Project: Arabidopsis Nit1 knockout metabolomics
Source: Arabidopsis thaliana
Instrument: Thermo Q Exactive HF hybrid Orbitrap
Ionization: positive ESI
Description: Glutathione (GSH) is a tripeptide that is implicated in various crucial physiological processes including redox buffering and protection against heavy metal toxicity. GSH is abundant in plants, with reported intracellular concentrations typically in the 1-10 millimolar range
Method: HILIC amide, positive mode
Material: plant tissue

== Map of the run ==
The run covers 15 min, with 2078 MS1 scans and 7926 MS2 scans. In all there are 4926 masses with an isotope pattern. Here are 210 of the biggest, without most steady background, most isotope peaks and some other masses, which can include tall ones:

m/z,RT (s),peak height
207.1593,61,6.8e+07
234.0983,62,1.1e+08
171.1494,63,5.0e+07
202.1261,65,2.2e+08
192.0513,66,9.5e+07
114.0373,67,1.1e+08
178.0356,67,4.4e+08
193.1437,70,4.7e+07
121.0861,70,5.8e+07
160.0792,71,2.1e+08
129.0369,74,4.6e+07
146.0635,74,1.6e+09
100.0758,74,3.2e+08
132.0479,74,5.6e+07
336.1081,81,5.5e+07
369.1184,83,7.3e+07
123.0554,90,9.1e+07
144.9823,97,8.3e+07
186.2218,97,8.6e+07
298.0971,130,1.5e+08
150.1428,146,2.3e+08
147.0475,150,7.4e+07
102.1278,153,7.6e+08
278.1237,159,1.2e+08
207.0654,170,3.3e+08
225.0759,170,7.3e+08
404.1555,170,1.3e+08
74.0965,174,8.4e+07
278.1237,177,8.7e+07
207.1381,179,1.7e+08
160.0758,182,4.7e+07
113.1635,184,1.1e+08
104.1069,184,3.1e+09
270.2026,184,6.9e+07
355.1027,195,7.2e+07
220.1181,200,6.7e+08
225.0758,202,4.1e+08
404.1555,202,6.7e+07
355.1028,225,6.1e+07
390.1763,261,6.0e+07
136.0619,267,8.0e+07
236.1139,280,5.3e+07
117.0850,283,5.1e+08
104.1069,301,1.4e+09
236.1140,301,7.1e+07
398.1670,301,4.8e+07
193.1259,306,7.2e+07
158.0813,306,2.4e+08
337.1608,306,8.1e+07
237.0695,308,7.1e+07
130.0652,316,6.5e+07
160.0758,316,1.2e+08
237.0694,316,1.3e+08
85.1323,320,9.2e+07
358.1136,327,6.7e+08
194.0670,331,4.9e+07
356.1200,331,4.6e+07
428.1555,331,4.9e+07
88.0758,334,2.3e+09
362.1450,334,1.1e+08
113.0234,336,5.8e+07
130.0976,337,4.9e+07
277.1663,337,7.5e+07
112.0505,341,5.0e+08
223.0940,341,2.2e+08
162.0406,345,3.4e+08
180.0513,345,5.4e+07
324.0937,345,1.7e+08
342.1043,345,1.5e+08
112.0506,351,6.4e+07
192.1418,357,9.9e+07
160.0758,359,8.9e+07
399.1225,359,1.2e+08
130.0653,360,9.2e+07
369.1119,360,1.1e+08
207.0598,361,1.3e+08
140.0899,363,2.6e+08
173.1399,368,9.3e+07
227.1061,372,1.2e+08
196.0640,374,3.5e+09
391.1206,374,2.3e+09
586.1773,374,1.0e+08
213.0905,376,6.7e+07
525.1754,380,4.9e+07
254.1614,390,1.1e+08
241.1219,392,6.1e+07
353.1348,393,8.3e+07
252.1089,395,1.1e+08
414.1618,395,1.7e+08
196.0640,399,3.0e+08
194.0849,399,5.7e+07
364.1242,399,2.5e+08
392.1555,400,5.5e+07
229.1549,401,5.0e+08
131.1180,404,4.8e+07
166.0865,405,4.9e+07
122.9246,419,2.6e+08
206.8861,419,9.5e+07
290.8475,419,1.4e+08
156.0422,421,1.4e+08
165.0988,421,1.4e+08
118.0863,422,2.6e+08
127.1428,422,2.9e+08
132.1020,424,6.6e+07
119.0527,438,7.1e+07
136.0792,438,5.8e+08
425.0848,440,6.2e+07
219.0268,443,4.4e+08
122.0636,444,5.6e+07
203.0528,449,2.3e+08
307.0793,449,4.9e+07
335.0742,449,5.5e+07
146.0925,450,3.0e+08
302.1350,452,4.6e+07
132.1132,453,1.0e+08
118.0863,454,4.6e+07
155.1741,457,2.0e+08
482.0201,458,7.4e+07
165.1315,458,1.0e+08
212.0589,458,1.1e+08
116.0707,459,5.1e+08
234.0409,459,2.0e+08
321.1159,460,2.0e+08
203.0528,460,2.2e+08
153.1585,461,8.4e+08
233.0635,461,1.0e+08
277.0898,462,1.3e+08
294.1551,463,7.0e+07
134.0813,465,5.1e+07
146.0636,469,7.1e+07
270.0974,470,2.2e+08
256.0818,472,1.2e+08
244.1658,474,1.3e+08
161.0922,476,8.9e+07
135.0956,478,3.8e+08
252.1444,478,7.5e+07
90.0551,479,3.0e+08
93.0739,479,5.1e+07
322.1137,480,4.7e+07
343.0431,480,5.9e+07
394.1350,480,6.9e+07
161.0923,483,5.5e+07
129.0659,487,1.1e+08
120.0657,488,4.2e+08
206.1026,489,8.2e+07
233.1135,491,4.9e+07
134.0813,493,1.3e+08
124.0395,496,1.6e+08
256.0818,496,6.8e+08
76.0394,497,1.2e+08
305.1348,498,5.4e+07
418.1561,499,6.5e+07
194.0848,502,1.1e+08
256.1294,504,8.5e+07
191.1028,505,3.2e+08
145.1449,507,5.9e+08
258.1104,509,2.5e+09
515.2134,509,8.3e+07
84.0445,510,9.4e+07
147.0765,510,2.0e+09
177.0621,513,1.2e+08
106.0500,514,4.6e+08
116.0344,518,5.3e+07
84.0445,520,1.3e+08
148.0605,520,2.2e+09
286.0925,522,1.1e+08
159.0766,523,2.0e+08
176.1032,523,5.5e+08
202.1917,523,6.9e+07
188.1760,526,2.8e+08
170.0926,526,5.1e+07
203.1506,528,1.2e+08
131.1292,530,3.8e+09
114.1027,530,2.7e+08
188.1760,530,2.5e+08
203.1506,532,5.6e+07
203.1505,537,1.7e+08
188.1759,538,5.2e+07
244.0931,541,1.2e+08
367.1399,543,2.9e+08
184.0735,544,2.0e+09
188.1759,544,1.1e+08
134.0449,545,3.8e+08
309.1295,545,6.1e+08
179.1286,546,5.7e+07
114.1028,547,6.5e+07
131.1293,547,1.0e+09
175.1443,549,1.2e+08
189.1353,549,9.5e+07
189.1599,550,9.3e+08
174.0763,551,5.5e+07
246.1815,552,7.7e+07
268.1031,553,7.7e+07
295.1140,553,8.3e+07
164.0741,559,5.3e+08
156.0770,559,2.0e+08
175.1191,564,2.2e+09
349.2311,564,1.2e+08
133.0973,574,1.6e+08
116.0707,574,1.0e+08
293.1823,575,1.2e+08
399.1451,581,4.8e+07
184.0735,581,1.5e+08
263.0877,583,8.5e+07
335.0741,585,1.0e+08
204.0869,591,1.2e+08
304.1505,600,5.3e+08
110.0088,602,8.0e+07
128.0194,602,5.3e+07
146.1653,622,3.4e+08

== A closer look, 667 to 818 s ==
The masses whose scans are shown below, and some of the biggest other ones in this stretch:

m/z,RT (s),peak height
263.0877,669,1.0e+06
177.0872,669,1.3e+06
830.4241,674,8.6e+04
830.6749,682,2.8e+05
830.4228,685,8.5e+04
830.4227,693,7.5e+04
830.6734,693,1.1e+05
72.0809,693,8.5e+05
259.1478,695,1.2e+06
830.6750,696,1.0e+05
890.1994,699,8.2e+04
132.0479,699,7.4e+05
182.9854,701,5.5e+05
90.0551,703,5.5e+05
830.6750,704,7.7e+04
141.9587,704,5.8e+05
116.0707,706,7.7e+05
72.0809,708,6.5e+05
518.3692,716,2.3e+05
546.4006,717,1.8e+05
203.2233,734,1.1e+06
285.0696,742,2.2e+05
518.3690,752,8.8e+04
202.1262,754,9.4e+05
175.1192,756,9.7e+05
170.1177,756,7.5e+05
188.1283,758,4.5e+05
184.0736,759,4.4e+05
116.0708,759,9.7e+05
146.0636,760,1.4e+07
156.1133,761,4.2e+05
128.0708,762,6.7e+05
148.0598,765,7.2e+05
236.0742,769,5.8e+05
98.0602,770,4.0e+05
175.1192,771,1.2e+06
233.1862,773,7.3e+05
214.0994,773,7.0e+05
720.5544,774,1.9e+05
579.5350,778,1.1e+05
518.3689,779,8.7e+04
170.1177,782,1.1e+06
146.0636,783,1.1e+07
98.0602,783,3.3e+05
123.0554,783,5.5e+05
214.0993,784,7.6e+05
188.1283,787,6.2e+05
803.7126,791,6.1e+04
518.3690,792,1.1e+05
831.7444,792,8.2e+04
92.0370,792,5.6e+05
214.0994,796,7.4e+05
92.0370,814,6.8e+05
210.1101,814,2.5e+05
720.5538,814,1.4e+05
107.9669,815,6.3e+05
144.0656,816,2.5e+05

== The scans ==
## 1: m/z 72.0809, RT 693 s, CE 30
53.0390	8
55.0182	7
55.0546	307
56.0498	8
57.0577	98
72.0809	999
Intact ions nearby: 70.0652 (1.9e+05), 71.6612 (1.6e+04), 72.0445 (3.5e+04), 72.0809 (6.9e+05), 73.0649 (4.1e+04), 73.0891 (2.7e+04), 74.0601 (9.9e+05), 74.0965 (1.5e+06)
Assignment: Composition C4H10N+; not identified further. Possibly formed in the source. (p = 1.00).
Peak formulas, by exact mass:
- 72.0809: C4H10N+ (precursor)
- 55.0546: C4H7+ (loss of NH3)

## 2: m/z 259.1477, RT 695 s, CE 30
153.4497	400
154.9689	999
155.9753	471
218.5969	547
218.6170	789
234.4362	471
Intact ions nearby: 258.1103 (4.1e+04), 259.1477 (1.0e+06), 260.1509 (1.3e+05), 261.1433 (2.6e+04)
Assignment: Reads as inorganic or metal-containing ion. A better scan would help confirm this. (p = 0.78)

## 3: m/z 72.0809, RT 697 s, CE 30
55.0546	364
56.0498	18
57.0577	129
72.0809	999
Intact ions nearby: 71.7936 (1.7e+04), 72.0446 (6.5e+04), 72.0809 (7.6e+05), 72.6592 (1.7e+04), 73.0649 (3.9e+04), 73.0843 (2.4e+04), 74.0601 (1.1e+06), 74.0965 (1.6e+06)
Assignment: Composition C4H10N+; not identified further. Possibly formed in the source. (p = 1.00).
Peak formulas, by exact mass:
- 72.0809: C4H10N+ (precursor)
- 56.0498: C3H6N+ (loss of CH4)
- 55.0546: C4H7+ (loss of NH3)

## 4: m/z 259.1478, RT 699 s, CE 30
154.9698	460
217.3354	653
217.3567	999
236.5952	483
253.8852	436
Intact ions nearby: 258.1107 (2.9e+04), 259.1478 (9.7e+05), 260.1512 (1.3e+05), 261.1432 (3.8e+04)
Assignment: Reads as inorganic or metal-containing ion. A better scan would help confirm this. (p = 0.78)

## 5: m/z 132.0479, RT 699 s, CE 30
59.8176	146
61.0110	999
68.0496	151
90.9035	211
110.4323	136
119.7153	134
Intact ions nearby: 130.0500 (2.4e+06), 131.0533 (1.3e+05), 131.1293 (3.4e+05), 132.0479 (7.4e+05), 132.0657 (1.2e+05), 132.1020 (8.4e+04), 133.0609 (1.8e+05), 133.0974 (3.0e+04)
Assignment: C5H10NOS+; most likely C5H9NOS as [M+H]+. No structure assigned. (p = 0.82).
Peak formulas, by exact mass:
- 68.0496: C4H6N+ (loss of CH4OS)
- 61.0110: C2H5S+ (loss of C3H5NO)

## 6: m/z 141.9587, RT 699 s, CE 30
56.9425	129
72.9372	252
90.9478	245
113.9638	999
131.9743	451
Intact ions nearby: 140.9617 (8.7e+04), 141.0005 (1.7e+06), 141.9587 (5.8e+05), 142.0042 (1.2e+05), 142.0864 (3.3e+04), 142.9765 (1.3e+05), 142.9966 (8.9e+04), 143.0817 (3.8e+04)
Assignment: Reads as inorganic or metal-containing ion. (p = 0.80)

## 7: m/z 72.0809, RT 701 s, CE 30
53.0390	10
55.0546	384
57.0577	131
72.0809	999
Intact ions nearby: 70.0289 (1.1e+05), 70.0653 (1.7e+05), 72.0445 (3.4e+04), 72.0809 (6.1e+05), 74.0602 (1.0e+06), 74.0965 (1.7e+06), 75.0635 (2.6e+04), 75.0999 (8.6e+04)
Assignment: Composition C4H10N+; not identified further. Possibly formed in the source. (p = 1.00).
Peak formulas, by exact mass:
- 72.0809: C4H10N+ (precursor)
- 55.0546: C4H7+ (loss of NH3)

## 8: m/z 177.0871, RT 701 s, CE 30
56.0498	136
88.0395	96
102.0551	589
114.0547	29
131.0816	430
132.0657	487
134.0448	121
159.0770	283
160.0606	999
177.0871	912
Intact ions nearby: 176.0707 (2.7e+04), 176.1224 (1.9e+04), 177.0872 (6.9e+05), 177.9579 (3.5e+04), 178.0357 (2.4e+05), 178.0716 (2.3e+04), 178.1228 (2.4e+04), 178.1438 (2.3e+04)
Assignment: Likely 2-[2-aminoethyl(carboxymethyl)amino]acetic acid, NCCN(CC(=O)O)CC(=O)O (C6H12N2O4, [M+H]+). (p = 0.71). Class: Carboxylic acids and derivatives.
Ranked candidates for C6H12N2O4 [M+H]+:
- 2-[2-aminoethyl(carboxymethyl)amino]acetic acid, NCCN(CC(=O)O)CC(=O)O 71%
- Ethylenediaminediacetic acid, O=C(O)CNCCNCC(=O)O 4%
- not listed 25%
Peak formulas, by exact mass:
- 177.0871: C6H13N2O4+ (precursor)
- 160.0606: C6H10NO4+ (loss of NH3)
- 159.0770: C6H11N2O3+ (loss of H2O)
- 134.0448: C4H8NO4+ (loss of C2H5N)
- 132.0657: C5H10NO3+ (loss of CH3NO)
- 131.0816: C5H11N2O2+ (loss of CH2O2)
- 102.0551: C4H8NO2+ (loss of C2H5NO2)
- 88.0395: C3H6NO2+ (loss of C3H7NO2)
- 56.0498: C3H6N+

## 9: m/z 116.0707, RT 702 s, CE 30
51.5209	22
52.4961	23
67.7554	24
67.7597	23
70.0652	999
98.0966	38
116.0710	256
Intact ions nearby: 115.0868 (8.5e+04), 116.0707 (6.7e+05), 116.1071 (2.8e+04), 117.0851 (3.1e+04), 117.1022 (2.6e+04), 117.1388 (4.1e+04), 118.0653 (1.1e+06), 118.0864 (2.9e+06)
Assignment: Composition C5H10NO2+; not identified further. (p = 1.00). Class: Carboxylic acids and derivatives. Possibly formed in the source.
Peak formulas, by exact mass:
- 116.0710: C5H10NO2+ (precursor)
- 70.0652: C4H8N+ (loss of CH2O2)

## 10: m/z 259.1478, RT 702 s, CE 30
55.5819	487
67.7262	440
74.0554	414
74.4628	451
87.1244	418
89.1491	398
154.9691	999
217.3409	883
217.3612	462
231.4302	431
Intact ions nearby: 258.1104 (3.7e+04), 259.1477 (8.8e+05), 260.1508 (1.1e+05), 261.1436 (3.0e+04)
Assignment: Reads as inorganic or metal-containing ion. A better scan would help confirm this. (p = 0.78)

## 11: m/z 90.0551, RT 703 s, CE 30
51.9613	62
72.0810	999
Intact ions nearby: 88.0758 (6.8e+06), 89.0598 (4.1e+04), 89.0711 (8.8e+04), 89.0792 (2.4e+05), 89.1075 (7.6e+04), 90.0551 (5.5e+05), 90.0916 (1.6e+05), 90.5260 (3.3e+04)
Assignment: Composition C3H8NO2+; not identified further. A better scan would help confirm this. Some main peaks are unassigned, so the spectrum may be mixed.

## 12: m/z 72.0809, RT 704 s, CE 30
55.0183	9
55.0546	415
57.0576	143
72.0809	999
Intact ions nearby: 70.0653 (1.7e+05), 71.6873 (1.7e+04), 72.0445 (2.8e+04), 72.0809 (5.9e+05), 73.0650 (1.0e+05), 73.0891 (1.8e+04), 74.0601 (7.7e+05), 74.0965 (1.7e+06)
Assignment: Composition C4H10N+; not identified further. Possibly formed in the source. (p = 1.00).
Peak formulas, by exact mass:
- 72.0809: C4H10N+ (precursor)
- 55.0546: C4H7+ (loss of NH3)

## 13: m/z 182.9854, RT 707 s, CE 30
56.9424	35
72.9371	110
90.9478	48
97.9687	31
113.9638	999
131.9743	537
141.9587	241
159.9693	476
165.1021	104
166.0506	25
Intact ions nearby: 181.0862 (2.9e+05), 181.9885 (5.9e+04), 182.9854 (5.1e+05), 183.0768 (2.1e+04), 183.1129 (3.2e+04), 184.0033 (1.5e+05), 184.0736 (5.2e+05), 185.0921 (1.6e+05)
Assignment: Reads as inorganic or metal-containing ion. (p = 0.80)

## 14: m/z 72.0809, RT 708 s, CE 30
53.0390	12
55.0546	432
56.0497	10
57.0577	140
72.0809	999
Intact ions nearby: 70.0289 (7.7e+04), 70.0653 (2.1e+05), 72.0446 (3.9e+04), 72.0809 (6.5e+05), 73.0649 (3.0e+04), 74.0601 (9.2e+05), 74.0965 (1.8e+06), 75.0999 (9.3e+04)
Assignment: Composition C4H10N+; not identified further. Possibly formed in the source. (p = 1.00).
Peak formulas, by exact mass:
- 72.0809: C4H10N+ (precursor)
- 55.0546: C4H7+ (loss of NH3)

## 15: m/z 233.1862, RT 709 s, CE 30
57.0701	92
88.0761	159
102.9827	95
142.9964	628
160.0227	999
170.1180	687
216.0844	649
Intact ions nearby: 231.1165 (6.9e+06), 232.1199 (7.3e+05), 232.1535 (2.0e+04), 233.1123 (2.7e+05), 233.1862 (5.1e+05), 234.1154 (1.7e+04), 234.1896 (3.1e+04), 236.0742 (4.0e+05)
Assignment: Tentative composition C11H25N2O3+. Some main peaks are unassigned, so the spectrum may be mixed.

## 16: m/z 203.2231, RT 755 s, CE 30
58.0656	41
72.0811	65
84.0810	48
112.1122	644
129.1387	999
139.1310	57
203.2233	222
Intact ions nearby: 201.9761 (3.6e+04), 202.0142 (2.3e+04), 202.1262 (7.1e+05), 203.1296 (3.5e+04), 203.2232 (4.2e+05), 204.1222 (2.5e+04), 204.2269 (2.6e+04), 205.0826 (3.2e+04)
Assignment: C10H26N4, seen as [M+H]+. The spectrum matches Spermine, NCCCNCCCCNCCCN (MSI level 2). (Organic nitrogen compounds > Organonitrogen compounds).
Peak formulas, by exact mass:
- 203.2233: C10H27N4+ (precursor)
- 129.1387: C7H17N2+ (piece *CCCCNCCCN)
- 84.0810: C5H10N+
- 72.0811: C4H10N+
- 58.0656: C3H8N+

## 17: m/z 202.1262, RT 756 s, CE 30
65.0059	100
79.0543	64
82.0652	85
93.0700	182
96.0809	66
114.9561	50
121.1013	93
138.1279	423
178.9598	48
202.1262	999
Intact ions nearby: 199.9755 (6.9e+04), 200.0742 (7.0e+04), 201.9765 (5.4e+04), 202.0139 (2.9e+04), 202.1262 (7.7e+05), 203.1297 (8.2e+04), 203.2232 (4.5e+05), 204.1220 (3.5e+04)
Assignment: Tentative: 9-methanesulfinylnonanenitrile (C10H19NOS, [M+H]+), CS(=O)CCCCCCCCC#N, or a close isomer. Class: Sulfoxides.
Peak formulas, by exact mass:
- 202.1262: C10H20NOS+ (precursor)
- 138.1279: C9H16N+ (loss of CH4OS)
- 121.1013: C9H13+
- 96.0809: C6H10N+
- 93.0700: C7H9+
- 82.0652: C5H8N+
- 79.0543: C6H7+

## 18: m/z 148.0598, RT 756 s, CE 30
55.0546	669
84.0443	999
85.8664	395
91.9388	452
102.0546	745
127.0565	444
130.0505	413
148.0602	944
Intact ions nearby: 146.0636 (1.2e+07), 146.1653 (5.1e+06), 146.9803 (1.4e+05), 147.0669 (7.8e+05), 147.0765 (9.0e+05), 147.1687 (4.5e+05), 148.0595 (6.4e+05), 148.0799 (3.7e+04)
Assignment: Composition C5H10NO4+; not identified further. (p = 0.92).
Peak formulas, by exact mass:
- 148.0602: C5H10NO4+ (precursor)
- 130.0505: C5H8NO3+ (loss of H2O)
- 102.0546: C4H8NO2+ (loss of CH2O2)
- 84.0443: C4H6NO+ (loss of CH2O2 + H2O)
- 55.0546: C4H7+ (loss of CH3NO4)

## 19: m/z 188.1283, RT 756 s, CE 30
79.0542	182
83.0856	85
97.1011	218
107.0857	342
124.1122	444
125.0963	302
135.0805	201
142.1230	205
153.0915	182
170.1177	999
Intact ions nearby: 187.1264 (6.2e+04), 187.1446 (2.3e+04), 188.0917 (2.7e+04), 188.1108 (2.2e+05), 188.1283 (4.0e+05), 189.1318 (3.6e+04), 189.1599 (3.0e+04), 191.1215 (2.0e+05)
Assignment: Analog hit: Azelaic acid | O=C(O)CCCCCCCC(=O)O | [M+H]+ | delta -0.9840 | +HN -O. Ion C9H18NO3+, neutral C9H17NO3. The formula is firmer than the structure.
Peak formulas, by exact mass:
- 170.1177: C9H16NO2+ (loss of H2O)
- 153.0915: C9H13O2+ (loss of H2O + NH3)
- 142.1230: C8H16NO+ (loss of CH2O2)
- 135.0805: C9H11O+ (loss of 2 H2O + NH3)
- 125.0963: C8H13O+ (loss of CH5NO2)
- 124.1122: C8H14N+ (loss of CH2O2 + H2O)
- 107.0857: C8H11+
- 97.1011: C7H13+ (loss of C2H5NO3)
- 83.0856: C6H11+
- 79.0542: C6H7+

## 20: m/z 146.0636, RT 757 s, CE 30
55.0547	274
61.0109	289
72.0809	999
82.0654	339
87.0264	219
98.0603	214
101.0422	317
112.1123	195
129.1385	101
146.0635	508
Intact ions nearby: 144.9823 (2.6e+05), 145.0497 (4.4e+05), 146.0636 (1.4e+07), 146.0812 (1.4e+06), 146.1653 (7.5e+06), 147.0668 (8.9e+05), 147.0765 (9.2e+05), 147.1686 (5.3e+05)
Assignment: Composition C6H12NOS+; not identified further. (p = 1.00). Class: Sulfoxides.
Peak formulas, by exact mass:
- 146.0635: C6H12NOS+ (precursor)
- 101.0422: C5H9S+ (loss of CH3NO)
- 98.0603: C5H8NO+ (loss of CH4S)
- 87.0264: C4H7S+ (loss of C2H5NO)
- 82.0654: C5H8N+ (loss of CH4OS)
- 72.0809: C4H10N+ (loss of C2H2OS)
- 61.0109: C2H5S+ (loss of C4H7NO)
- 55.0547: C4H7+ (loss of C2H5NOS)

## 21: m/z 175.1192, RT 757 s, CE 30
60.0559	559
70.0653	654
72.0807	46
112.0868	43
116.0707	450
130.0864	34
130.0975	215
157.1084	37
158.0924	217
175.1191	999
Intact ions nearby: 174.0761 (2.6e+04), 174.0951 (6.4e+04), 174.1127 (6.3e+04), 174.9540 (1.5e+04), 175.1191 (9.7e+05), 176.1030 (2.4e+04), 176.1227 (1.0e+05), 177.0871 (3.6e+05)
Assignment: Level 2: Arginine | C6H14N4O2 | [M+H]+ | NC(N)=NCCCC(N)C(=O)O. Compound class: Carboxylic acids and derivatives.
Peak formulas, by exact mass:
- 175.1191: C6H15N4O2+ (precursor)
- 158.0924: C6H12N3O2+ (loss of NH3)
- 157.1084: C6H13N4O+ (loss of H2O)
- 130.0975: C5H12N3O+ (loss of CH3NO)
- 116.0707: C5H10NO2+ (piece *CCCC(N)C(=O)O)
- 112.0868: C5H10N3+ (loss of CH5NO2)
- 72.0807: C4H10N+
- 70.0653: C4H8N+

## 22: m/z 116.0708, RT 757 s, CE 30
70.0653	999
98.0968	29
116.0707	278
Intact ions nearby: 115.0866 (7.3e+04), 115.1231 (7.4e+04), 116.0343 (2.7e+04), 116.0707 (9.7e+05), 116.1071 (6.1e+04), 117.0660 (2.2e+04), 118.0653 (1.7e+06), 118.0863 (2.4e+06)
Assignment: Composition C5H10NO2+; not identified further. (p = 1.00). Class: Carboxylic acids and derivatives. Possibly formed in the source.
Peak formulas, by exact mass:
- 116.0707: C5H10NO2+ (precursor)
- 70.0653: C4H8N+ (loss of CH2O2)

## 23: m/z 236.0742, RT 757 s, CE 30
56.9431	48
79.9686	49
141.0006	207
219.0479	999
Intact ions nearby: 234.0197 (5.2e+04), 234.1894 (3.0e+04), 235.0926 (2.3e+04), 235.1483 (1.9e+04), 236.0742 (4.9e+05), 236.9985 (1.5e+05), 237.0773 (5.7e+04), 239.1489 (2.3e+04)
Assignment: Composition C12H14NO2S+; not identified further. (p = 0.92).
Peak formulas, by exact mass:
- 219.0479: C12H11O2S+ (loss of NH3)
- 141.0006: C6H5O2S+ (loss of C6H9N)

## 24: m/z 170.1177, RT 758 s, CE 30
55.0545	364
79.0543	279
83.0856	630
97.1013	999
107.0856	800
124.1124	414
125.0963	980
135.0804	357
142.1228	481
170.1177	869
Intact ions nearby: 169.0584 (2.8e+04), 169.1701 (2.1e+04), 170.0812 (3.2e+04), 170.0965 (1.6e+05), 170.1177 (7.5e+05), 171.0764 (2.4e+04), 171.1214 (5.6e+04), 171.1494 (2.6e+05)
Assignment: Composition C9H16NO2+; not identified further. (p = 1.00).
Peak formulas, by exact mass:
- 170.1177: C9H16NO2+ (precursor)
- 142.1228: C8H16NO+ (loss of CO)
- 135.0804: C9H11O+ (loss of H2O + NH3)
- 125.0963: C8H13O+ (loss of CH3NO)
- 124.1124: C8H14N+ (loss of CH2O2)
- 107.0856: C8H11+ (loss of CH5NO2)
- 97.1013: C7H13+ (loss of C2H3NO2)
- 83.0856: C6H11+ (loss of C3H5NO2)
- 79.0543: C6H7+ (loss of C3H9NO2)
- 55.0545: C4H7+

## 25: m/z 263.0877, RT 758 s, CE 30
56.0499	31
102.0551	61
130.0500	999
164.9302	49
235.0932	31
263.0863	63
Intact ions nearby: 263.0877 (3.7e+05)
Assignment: C9H15N2O7+; most likely C9H14N2O7 as [M+H]+. No structure assigned. (p = 0.98). Class: Carboxylic acids and derivatives.
Ranked candidates for C9H14N2O7 [M+H]+:
- O=CN(CCN(CC(=O)O)CC(=O)O)CC(=O)O (in silico) 21%
- not listed 79%
Peak formulas, by exact mass:
- 263.0863: C9H15N2O7+ (precursor)
- 130.0500: C5H8NO3+
- 102.0551: C4H8NO2+

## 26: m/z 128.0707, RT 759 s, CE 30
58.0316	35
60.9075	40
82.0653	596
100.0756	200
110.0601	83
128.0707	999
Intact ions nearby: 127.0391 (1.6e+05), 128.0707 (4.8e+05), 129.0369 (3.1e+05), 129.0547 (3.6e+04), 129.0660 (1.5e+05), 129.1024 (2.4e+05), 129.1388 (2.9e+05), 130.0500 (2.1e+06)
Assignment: C6H10NO2+; most likely C6H9NO2 as [M+H]+. No structure assigned. (p = 0.86).
Ranked candidates for C6H9NO2 [M+H]+:
- N-[(2Z)-2-hydroxypenta-2,4-dienyl]formamide, C=CC=C(O)CNC=O 37%
- not listed 63%
Peak formulas, by exact mass:
- 128.0707: C6H10NO2+ (precursor)
- 110.0601: C6H8NO+ (loss of H2O)
- 100.0756: C5H10NO+ (loss of CO)
- 82.0653: C5H8N+ (loss of CH2O2)

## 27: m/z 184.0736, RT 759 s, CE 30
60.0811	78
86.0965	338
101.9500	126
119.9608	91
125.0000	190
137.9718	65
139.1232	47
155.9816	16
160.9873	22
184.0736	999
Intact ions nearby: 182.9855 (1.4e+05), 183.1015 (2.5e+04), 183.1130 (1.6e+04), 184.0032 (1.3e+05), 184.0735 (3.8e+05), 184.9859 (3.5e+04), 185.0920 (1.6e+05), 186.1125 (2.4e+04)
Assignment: C5H15NO4P, seen as [M]+; assigned to Phosphocholine, C[N+](C)(C)CCOP(=O)([O-])O. (p = 0.98).
Ranked candidates for C5H14NO4P [M]+:
- Phosphocholine, C[N+](C)(C)CCOP(=O)([O-])O 98%
- not listed 2%
Peak formulas, by exact mass:
- 184.0736: C5H15NO4P+ (precursor)
- 125.0000: C2H6O4P+ (loss of C3H9N)
- 86.0965: C5H12N+ (loss of H3PO4)
- 60.0811: C3H10N+ protonated trimethylamine

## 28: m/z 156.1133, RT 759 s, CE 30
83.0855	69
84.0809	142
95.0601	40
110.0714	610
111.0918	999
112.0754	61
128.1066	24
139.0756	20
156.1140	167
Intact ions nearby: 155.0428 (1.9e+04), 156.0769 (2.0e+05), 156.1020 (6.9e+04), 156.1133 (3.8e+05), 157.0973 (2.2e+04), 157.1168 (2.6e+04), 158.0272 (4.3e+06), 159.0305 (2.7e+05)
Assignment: Composition C7H14N3O+; not identified further. (p = 0.97).
Peak formulas, by exact mass:
- 156.1140: C7H14N3O+ (precursor)
- 111.0918: C6H11N2+ (loss of CH3NO)
- 110.0714: C5H8N3+ (loss of C2H6O)
- 84.0809: C5H10N+ (loss of C2H4N2O)
- 83.0855: C6H11+ (loss of CH3N3O)

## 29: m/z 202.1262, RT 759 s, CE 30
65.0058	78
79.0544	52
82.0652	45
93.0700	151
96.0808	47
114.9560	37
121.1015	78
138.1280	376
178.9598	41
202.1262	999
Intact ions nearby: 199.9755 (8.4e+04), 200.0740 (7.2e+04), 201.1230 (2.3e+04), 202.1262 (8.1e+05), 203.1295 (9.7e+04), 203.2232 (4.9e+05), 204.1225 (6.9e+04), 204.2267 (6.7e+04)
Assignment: Level 3: C10H19NOS | [M+H]+ | 9-methanesulfinylnonanenitrile or isomer | CS(=O)CCCCCCCCC#N. Belongs to Organosulfur compounds / Sulfoxides.
Peak formulas, by exact mass:
- 202.1262: C10H20NOS+ (precursor)
- 138.1280: C9H16N+ (loss of CH4OS)
- 121.1015: C9H13+
- 96.0808: C6H10N+
- 93.0700: C7H9+
- 82.0652: C5H8N+
- 79.0544: C6H7+

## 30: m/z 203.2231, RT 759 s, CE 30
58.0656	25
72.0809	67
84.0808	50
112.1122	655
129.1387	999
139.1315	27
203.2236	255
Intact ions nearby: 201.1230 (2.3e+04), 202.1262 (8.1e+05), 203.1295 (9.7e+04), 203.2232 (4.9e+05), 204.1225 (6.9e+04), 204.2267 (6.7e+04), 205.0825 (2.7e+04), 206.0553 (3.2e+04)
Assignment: Spermine, C10H26N4, [M+H]+, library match (level 2). SMILES NCCCNCCCCNCCCN. Class: Organic nitrogen compounds > Organonitrogen compounds.
Peak formulas, by exact mass:
- 203.2236: C10H27N4+ (precursor)
- 129.1387: C7H17N2+ (piece *CCCCNCCCN)
- 84.0808: C5H10N+
- 72.0809: C4H10N+
- 58.0656: C3H8N+

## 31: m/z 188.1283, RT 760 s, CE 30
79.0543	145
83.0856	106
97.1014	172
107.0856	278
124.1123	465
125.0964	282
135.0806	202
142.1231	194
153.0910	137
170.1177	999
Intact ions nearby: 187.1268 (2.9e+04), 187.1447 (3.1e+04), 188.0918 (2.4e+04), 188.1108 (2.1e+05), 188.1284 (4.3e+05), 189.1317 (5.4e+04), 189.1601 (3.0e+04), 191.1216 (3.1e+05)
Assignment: Level 3: related to the [M+H]+ ion of Azelaic acid, O=C(O)CCCCCCCC(=O)O, with +HN -O (-0.9840 Da). Ion C9H18NO3+, neutral C9H17NO3. The link is tentative.
Peak formulas, by exact mass:
- 170.1177: C9H16NO2+ (loss of H2O)
- 153.0910: C9H13O2+ (loss of H2O + NH3)
- 142.1231: C8H16NO+ (loss of CH2O2)
- 135.0806: C9H11O+ (loss of 2 H2O + NH3)
- 125.0964: C8H13O+ (loss of CH5NO2)
- 124.1123: C8H14N+ (loss of CH2O2 + H2O)
- 107.0856: C8H11+
- 97.1014: C7H13+ (loss of C2H5NO3)
- 83.0856: C6H11+
- 79.0543: C6H7+

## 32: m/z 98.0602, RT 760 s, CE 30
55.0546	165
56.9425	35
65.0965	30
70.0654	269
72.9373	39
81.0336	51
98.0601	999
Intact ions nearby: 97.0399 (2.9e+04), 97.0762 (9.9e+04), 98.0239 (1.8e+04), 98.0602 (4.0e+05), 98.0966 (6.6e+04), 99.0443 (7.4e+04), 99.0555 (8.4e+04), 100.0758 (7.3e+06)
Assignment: Composition C5H8NO+; not identified further. (p = 1.00).
Peak formulas, by exact mass:
- 98.0601: C5H8NO+ (precursor)
- 81.0336: C5H5O+ (loss of NH3)
- 70.0654: C4H8N+ (loss of CO)
- 55.0546: C4H7+ (loss of HNCO)

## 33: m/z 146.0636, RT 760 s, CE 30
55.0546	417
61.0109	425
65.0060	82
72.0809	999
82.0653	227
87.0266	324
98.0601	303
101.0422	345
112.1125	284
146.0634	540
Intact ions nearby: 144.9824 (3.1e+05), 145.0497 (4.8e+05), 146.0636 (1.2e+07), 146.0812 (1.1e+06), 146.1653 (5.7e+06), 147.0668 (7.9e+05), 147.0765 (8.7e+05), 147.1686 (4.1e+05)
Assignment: Composition C6H12NOS+; not identified further. (p = 1.00). Class: Sulfoxides.
Peak formulas, by exact mass:
- 146.0634: C6H12NOS+ (precursor)
- 101.0422: C5H9S+ (loss of CH3NO)
- 98.0601: C5H8NO+ (loss of CH4S)
- 87.0266: C4H7S+ (loss of C2H5NO)
- 82.0653: C5H8N+ (loss of CH4OS)
- 72.0809: C4H10N+ (loss of C2H2OS)
- 65.0060: CH5OS+ (loss of C5H7N)
- 61.0109: C2H5S+ (loss of C4H7NO)
- 55.0546: C4H7+ (loss of C2H5NOS)

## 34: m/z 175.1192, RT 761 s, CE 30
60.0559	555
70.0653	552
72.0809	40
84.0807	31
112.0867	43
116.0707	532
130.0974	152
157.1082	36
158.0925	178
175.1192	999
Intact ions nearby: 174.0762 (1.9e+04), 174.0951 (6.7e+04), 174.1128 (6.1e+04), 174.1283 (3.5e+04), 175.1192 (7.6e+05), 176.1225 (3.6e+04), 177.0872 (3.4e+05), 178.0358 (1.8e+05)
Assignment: Arginine, C6H14N4O2, [M+H]+, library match (level 2). SMILES NC(N)=NCCCC(N)C(=O)O Stereochemistry is not determined. Class: Carboxylic acids and derivatives.
Peak formulas, by exact mass:
- 175.1192: C6H15N4O2+ (precursor)
- 158.0925: C6H12N3O2+ (loss of NH3)
- 157.1082: C6H13N4O+ (loss of H2O)
- 130.0974: C5H12N3O+ (loss of CH3NO)
- 116.0707: C5H10NO2+ (piece *CCCC(N)C(=O)O)
- 112.0867: C5H10N3+ (loss of CH5NO2)
- 72.0809: C4H10N+
- 70.0653: C4H8N+

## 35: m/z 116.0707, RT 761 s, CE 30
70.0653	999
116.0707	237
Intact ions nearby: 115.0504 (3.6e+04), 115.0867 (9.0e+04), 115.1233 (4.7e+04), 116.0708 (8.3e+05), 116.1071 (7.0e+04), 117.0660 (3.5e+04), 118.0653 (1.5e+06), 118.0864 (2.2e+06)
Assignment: Composition C5H10NO2+; not identified further. (p = 1.00). Class: Carboxylic acids and derivatives. Possibly formed in the source.
Peak formulas, by exact mass:
- 116.0707: C5H10NO2+ (precursor)
- 70.0653: C4H8N+ (loss of CH2O2)

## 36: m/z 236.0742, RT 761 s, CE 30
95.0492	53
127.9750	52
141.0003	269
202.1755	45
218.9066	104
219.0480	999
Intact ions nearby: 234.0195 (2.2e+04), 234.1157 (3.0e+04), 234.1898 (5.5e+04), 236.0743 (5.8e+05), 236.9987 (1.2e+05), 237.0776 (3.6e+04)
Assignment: C12H10O2S, seen as [M+NH4]+; assigned to Diphenylsulfone, O=S(=O)(c1ccccc1)c1ccccc1. (p = 0.95). Class: Benzene and substituted derivatives.
Ranked candidates for C12H10O2S [M+NH4]+:
- Diphenylsulfone, O=S(=O)(c1ccccc1)c1ccccc1 95%
- not listed 5%
Peak formulas, by exact mass:
- 219.0480: C12H11O2S+ (loss of NH3)
- 141.0003: C6H5O2S+ (piece *S(=O)(=O)c1ccccc1)
- 95.0492: C6H7O+

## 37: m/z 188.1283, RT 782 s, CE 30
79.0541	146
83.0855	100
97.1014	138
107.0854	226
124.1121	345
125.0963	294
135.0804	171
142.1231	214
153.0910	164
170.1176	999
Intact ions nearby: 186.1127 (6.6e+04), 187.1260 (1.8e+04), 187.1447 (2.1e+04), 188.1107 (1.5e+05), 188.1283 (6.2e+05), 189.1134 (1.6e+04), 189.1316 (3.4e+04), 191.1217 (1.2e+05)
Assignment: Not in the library, but it fragments like Azelaic acid (O=C(O)CCCCCCCC(=O)O) offset by -0.9840 = +HN -O. That gives C9H17NO3 ([M+H]+). Treat the relationship as a lead only.
Peak formulas, by exact mass:
- 170.1176: C9H16NO2+ (loss of H2O)
- 153.0910: C9H13O2+ (loss of H2O + NH3)
- 142.1231: C8H16NO+ (loss of CH2O2)
- 135.0804: C9H11O+ (loss of 2 H2O + NH3)
- 125.0963: C8H13O+ (loss of CH5NO2)
- 124.1121: C8H14N+ (loss of CH2O2 + H2O)
- 107.0854: C8H11+
- 97.1014: C7H13+ (loss of C2H5NO3)
- 83.0855: C6H11+
- 79.0541: C6H7+

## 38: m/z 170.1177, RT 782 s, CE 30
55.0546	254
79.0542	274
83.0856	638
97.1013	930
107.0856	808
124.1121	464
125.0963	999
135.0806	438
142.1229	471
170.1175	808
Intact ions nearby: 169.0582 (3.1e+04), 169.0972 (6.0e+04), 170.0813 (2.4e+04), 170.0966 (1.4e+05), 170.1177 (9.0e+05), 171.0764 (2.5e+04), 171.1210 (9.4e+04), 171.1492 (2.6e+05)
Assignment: Composition C9H16NO2+; not identified further. (p = 1.00).
Peak formulas, by exact mass:
- 170.1175: C9H16NO2+ (precursor)
- 142.1229: C8H16NO+ (loss of CO)
- 135.0806: C9H11O+ (loss of H2O + NH3)
- 125.0963: C8H13O+ (loss of CH3NO)
- 124.1121: C8H14N+ (loss of CH2O2)
- 107.0856: C8H11+ (loss of CH5NO2)
- 97.1013: C7H13+ (loss of C2H3NO2)
- 83.0856: C6H11+ (loss of C3H5NO2)
- 79.0542: C6H7+ (loss of C3H9NO2)
- 55.0546: C4H7+

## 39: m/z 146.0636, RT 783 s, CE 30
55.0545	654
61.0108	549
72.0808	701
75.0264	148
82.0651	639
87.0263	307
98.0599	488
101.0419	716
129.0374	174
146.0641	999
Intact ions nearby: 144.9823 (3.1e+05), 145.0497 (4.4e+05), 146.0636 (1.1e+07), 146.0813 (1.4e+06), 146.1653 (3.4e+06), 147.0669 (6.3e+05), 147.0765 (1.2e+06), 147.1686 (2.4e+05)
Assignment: Composition C6H12NOS+; not identified further. (p = 1.00). Class: Sulfoxides.
Peak formulas, by exact mass:
- 146.0641: C6H12NOS+ (precursor)
- 129.0374: C6H9OS+ (loss of NH3)
- 101.0419: C5H9S+ (loss of CH3NO)
- 98.0599: C5H8NO+ (loss of CH4S)
- 87.0263: C4H7S+ (loss of C2H5NO)
- 82.0651: C5H8N+ (loss of CH4OS)
- 75.0264: C3H7S+ (loss of C3H5NO)
- 72.0808: C4H10N+ (loss of C2H2OS)
- 61.0108: C2H5S+ (loss of C4H7NO)
- 55.0545: C4H7+ (loss of C2H5NOS)

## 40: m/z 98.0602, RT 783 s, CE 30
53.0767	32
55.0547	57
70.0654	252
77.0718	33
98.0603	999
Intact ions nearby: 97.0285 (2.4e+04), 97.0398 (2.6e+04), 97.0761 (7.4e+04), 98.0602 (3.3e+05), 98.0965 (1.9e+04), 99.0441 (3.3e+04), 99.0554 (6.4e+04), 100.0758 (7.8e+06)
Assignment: Composition C5H8NO+; not identified further. Possibly formed in the source. (p = 1.00).
Peak formulas, by exact mass:
- 98.0603: C5H8NO+ (precursor)
- 70.0654: C4H8N+ (loss of CO)
- 55.0547: C4H7+ (loss of HNCO)

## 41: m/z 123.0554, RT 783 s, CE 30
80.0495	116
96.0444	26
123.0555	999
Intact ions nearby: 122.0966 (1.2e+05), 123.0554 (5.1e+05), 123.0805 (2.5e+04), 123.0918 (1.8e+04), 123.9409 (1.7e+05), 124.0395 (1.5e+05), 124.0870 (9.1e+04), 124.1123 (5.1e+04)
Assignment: C6H6N2O, seen as [M+H]+; assigned to Nicotinamide, NC(=O)c1cccnc1. (p = 0.91). Class: Pyridines and derivatives.
Ranked candidates for C6H6N2O [M+H]+:
- Nicotinamide, NC(=O)c1cccnc1 91%
- not listed 9%
Peak formulas, by exact mass:
- 123.0555: C6H7N2O+ (precursor)
- 96.0444: C5H6NO+ (loss of HCN)
- 80.0495: C5H6N+ (loss of HNCO)

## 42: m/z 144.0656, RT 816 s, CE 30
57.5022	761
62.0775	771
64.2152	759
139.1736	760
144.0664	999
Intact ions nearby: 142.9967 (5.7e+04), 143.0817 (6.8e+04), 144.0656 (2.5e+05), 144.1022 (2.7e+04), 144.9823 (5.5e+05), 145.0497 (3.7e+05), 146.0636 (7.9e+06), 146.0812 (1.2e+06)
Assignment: Composition C6H10NO3+; not identified further. This ion alone may not settle the call. Some main peaks are unassigned, so the spectrum may be mixed.

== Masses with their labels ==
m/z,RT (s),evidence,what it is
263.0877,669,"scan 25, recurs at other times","probably C9H14N2O7 [M+H]+ (perhaps background, or a peak's tail)"
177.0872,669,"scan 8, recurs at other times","likely 2-[2-aminoethyl(carboxymethyl)amino]acetic acid, C6H12N2O4 [M+H]+, usually a lab contaminant (perhaps background, or a peak's tail)"
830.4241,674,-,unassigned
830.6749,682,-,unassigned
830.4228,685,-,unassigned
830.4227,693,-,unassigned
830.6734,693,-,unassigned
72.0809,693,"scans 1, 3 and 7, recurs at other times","C4H10N+ (perhaps background, or a peak's tail)"
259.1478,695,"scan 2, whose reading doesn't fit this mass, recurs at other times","unassigned (perhaps background, or a peak's tail)"
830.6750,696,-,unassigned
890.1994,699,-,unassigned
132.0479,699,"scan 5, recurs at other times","probably C5H9NOS [M+H]+ (perhaps background, or a peak's tail)"
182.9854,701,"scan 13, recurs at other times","probably an inorganic or metal-containing ion (perhaps background, or a peak's tail)"
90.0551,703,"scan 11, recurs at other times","probably C3H8NO2+ (the spectrum may be mixed) (perhaps background, or a peak's tail)"
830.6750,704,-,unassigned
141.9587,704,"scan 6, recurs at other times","probably an inorganic or metal-containing ion (perhaps background, or a peak's tail)"
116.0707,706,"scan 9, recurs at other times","C5H10NO2+ (perhaps background, or a peak's tail)"
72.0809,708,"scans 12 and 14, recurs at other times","C4H10N+ (perhaps background, or a peak's tail)"
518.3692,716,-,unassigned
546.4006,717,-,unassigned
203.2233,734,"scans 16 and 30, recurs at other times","putatively Spermine, C10H26N4 [M+H]+ (perhaps background, or a peak's tail)"
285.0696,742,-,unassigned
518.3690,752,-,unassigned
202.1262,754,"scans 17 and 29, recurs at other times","tentatively 9-methanesulfinylnonanenitrile or an isomer, C10H19NOS [M+H]+ (perhaps background, or a peak's tail)"
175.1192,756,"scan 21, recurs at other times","putatively Arginine, C6H14N4O2 [M+H]+ (perhaps background, or a peak's tail)"
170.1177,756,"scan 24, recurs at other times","C9H16NO2+ (perhaps background, or a peak's tail)"
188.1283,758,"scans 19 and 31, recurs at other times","probably C9H17NO3 [M+H]+ (perhaps background, or a peak's tail)"
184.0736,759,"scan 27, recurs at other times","Phosphocholine, C5H15NO4P [M]+ (perhaps background, or a peak's tail)"
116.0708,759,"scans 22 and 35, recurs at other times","C5H10NO2+ (perhaps background, or a peak's tail)"
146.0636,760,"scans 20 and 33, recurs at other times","C6H12NOS+ (perhaps background, or a peak's tail)"
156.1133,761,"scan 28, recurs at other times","C7H14N3O+ (perhaps background, or a peak's tail)"
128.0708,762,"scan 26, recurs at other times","probably C6H9NO2 [M+H]+ (perhaps background, or a peak's tail)"
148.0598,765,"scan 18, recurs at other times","C5H10NO4+ (perhaps background, or a peak's tail)"
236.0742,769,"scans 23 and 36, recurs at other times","Diphenylsulfone, C12H10O2S [M+NH4]+, usually a lab contaminant (perhaps background, or a peak's tail)"
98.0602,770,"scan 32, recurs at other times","C5H8NO+ (perhaps background, or a peak's tail)"
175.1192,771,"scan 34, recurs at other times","putatively Arginine, C6H14N4O2 [M+H]+ (perhaps background, or a peak's tail)"
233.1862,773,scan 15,tentatively C11H25N2O3+ (the spectrum may be mixed)
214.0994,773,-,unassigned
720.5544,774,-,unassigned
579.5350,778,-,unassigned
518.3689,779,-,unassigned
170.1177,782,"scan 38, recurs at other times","C9H16NO2+ (perhaps background, or a peak's tail)"
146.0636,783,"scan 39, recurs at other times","C6H12NOS+ (perhaps background, or a peak's tail)"
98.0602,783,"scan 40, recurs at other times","C5H8NO+ (perhaps background, or a peak's tail)"
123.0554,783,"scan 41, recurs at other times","Nicotinamide, C6H6N2O [M+H]+ (perhaps background, or a peak's tail)"
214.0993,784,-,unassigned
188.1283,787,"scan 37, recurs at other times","probably C9H17NO3 [M+H]+ (perhaps background, or a peak's tail)"
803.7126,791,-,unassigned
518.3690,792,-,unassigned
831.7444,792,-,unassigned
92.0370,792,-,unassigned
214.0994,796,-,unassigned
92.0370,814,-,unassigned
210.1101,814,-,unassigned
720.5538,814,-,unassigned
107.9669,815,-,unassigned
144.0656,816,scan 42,probably C6H10NO3+ (the spectrum may be mixed)